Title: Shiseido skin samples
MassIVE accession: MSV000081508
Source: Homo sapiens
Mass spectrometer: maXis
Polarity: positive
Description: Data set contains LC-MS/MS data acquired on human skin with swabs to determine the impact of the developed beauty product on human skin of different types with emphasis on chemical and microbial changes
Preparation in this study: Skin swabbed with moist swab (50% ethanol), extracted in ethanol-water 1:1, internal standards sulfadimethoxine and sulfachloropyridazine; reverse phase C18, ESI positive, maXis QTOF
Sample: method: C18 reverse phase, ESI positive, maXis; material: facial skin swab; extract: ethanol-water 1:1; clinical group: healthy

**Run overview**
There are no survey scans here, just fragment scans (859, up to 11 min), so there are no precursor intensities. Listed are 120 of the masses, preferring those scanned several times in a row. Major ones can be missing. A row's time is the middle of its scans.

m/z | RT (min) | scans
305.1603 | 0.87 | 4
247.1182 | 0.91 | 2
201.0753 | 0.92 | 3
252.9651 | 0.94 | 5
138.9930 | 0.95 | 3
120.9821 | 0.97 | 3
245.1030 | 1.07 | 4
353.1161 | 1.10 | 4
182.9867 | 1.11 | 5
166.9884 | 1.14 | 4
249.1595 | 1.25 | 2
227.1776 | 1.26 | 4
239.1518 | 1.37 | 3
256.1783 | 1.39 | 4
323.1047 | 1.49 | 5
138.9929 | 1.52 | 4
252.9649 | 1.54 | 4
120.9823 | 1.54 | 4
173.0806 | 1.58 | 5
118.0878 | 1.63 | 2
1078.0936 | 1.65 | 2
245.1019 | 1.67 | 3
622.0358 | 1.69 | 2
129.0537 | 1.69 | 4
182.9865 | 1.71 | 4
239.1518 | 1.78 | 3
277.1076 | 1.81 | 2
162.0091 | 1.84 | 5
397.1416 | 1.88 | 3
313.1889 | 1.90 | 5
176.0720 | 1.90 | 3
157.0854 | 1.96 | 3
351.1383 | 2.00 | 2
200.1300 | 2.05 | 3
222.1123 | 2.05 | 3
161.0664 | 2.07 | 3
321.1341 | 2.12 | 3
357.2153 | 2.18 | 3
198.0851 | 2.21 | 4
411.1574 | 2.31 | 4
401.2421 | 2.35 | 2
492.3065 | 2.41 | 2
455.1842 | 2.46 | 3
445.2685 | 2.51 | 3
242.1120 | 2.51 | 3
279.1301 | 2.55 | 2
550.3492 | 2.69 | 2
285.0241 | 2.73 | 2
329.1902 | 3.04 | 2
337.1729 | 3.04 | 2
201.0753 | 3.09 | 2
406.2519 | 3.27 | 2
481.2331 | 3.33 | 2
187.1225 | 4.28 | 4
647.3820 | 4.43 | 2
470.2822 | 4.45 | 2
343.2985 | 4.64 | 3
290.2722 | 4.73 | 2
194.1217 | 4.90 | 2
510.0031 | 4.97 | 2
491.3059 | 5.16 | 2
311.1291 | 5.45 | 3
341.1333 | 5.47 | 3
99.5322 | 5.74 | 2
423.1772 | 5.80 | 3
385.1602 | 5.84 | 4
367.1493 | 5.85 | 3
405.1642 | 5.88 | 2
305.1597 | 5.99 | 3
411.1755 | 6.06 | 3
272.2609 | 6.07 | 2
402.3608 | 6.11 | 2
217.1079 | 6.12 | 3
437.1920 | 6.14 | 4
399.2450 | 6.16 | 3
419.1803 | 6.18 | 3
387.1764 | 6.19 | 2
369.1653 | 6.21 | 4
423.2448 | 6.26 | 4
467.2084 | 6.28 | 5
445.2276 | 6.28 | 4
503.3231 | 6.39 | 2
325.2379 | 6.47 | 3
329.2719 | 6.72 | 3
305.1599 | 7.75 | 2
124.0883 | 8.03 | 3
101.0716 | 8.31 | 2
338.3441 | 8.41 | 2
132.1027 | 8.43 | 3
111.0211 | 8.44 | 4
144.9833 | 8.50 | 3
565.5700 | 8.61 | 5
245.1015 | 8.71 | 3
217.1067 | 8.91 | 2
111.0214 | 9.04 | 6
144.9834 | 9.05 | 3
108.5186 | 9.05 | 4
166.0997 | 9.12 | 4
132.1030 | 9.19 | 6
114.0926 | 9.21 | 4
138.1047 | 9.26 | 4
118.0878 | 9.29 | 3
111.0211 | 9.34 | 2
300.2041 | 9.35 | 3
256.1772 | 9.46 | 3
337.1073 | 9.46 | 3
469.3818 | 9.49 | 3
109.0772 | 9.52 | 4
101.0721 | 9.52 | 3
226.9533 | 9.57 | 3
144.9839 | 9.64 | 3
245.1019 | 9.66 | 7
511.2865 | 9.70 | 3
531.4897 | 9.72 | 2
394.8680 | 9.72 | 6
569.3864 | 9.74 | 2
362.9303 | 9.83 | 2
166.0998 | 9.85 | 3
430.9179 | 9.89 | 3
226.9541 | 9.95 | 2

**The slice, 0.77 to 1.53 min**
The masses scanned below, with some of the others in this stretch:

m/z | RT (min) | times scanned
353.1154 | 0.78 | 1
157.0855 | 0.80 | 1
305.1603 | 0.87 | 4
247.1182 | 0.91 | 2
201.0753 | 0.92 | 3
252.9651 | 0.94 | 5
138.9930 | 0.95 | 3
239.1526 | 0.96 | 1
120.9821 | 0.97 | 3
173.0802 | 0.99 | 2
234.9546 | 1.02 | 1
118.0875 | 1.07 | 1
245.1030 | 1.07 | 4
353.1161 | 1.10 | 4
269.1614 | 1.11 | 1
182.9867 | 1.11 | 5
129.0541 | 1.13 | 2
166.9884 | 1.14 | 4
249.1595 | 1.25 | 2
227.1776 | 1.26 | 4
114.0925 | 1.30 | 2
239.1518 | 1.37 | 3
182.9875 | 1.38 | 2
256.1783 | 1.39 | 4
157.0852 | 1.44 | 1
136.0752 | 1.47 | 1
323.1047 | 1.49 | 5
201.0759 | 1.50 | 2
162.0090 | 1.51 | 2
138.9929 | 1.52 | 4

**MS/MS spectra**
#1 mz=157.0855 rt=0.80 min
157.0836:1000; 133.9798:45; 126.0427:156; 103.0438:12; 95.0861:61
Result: Best ion formula, uncertain: C6H14NaO3+. This ion alone may not settle the call.

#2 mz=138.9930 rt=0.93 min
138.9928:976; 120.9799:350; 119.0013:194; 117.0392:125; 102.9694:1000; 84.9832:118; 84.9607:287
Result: Probably not a sample metabolite as such: calcium adduct ion, CaCH7O5+.

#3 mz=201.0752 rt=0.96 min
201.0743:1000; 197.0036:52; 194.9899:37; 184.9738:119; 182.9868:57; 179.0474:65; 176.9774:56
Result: Reads as inorganic or metal-containing ion. A better scan would help confirm this.

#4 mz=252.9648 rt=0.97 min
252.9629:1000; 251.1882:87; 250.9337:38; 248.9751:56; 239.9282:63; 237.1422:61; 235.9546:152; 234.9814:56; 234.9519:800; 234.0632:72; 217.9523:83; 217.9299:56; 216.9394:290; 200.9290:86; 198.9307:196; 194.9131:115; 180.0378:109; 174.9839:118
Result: Reads as inorganic or metal-containing ion.

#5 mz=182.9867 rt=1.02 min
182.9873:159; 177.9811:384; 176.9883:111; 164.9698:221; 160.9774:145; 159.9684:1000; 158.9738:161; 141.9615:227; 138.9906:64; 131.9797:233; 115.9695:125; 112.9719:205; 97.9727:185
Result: Reads as inorganic or metal-containing ion. A better scan would help confirm this.

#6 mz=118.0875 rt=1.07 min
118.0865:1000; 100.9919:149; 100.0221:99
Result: Best ion formula, uncertain: C5H12NO2+.

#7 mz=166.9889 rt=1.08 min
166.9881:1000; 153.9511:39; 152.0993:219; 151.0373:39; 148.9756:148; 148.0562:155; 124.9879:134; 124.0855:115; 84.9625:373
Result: Reads as inorganic or metal-containing ion. A better scan would help confirm this.

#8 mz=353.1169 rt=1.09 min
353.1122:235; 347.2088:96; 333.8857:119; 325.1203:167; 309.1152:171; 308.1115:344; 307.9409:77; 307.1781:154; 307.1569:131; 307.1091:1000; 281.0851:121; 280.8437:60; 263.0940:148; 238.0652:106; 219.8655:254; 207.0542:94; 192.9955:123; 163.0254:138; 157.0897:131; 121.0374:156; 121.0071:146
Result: Best ion formula, uncertain: C19H17N2O5+. A better scan would help confirm this.
Peak assignments: 207.0542 = C13H7N2O+; 307.1091 = C18H15N2O3+ (loss of CH2O2); 325.1203 = C18H17N2O4+ (loss of CO); 353.1122 = C19H17N2O5+ (precursor)

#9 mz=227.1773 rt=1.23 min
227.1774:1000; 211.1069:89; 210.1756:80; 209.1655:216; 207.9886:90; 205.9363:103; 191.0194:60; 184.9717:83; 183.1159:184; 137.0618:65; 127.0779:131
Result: Best ion formula, uncertain: C12H23N2O2+. A better scan would help confirm this.

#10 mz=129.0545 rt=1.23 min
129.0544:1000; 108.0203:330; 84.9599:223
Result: Best ion formula, uncertain: C6H9O3+. A better scan would help confirm this.

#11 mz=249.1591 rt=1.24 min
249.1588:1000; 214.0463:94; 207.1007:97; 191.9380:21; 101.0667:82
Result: Best ion formula, uncertain: C12H22N2NaO2+. A better scan would help confirm this.

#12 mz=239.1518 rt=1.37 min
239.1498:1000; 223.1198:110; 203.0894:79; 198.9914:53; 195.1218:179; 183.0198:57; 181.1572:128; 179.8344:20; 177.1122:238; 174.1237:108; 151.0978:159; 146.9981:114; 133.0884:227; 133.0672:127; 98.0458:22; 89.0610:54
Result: Likely pentaethylene glycol, OCCOCCOCCOCCOCCO (C10H22O6, [M+H]+). A better scan would help confirm this.
Peak assignments: 89.0610 = C4H9O2+ from *CCOCCO; 151.0978 = C6H15O4+ from *OCCOCCOCCO; 177.1122 = C8H17O4+ from *CCOCCOCCOCCO; 195.1218 = C8H19O5+ (loss of C2H4O); 223.1198 = C9H19O6+ (loss of CH4); 239.1498 = C10H23O6+ (precursor)
Possible structures for C10H22O6 [M+H]+ (probability): pentaethylene glycol, OCCOCCOCCOCCOCCO 0.83; other 0.17

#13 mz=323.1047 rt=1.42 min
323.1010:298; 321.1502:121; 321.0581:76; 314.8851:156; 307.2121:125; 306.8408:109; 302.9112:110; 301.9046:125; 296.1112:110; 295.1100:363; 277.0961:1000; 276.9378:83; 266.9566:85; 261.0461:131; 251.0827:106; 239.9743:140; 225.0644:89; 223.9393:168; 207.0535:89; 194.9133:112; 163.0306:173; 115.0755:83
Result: Best ion formula, uncertain: C18H15N2O4+. A better scan would help confirm this.
Peak assignments: 225.0644 = C13H9N2O2+ (loss of C5H6O2); 251.0827 = C15H11N2O2+ (loss of C3H4O2); 277.0961 = C17H13N2O2+ (loss of CH2O2); 295.1100 = C17H15N2O3+ (loss of CO); 323.1010 = C18H15N2O4+ (precursor)
Possible structures for C18H14N2O4 [M+H]+ (probability): CC(C(=O)O)N1C(=O)c2ccccc2N2C(=O)c3ccccc3C21 (in silico) 0.12; other 0.88

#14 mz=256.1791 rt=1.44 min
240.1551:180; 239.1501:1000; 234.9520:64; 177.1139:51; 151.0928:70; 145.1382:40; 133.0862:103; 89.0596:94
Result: Appears at about the same time as scan 12, and the two masses fit one molecule, C10H22O6, as [M+H]+ there and [M+NH4]+ here. Going by this scan only: Formula: undetermined. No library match.

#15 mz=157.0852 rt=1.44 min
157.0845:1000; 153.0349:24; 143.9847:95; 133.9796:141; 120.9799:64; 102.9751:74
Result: Best ion formula, uncertain: C6H14NaO3+. A better scan would help confirm this.

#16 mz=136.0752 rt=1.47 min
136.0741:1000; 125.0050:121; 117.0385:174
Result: Best ion formula, uncertain: C8H10NO+. A better scan would help confirm this.

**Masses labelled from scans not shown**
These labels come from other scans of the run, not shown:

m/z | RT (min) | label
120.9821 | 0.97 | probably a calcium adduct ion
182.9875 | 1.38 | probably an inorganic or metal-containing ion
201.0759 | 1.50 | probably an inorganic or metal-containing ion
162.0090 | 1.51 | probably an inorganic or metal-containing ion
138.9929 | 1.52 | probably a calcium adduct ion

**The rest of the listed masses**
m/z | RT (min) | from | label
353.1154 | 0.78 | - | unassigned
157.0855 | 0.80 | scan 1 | tentatively C6H14NaO3+
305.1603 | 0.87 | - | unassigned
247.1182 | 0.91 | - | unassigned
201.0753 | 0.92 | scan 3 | probably an inorganic or metal-containing ion
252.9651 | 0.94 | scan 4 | probably an inorganic or metal-containing ion
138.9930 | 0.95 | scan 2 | probably a calcium adduct ion
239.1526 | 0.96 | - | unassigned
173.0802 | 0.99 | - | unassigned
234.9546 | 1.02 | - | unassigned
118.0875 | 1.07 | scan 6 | tentatively C5H12NO2+
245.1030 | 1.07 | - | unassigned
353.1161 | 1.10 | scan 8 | tentatively C19H17N2O5+
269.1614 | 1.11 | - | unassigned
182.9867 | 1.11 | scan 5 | probably an inorganic or metal-containing ion
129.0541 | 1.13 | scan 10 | tentatively C6H9O3+
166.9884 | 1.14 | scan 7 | probably an inorganic or metal-containing ion
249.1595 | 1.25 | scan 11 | tentatively C12H22N2NaO2+
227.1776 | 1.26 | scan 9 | tentatively C12H23N2O2+
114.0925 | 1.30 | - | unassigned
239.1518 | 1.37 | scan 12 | likely pentaethylene glycol, C10H22O6 [M+H]+, usually a lab contaminant
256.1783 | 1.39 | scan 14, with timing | probably [M+NH4]+ of the molecule that gives 239.1518 (likely pentaethylene glycol), usually a lab contaminant
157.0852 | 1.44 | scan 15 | tentatively C6H14NaO3+
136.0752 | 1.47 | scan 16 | tentatively C8H10NO+
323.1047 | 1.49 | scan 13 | tentatively C18H15N2O4+

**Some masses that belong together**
- At 1.37 min, 2 masses probably come from one molecule, likely pentaethylene glycol (C10H22O6), usually a lab contaminant: 239.1518 [M+H]+ and 256.1783 [M+NH4]+.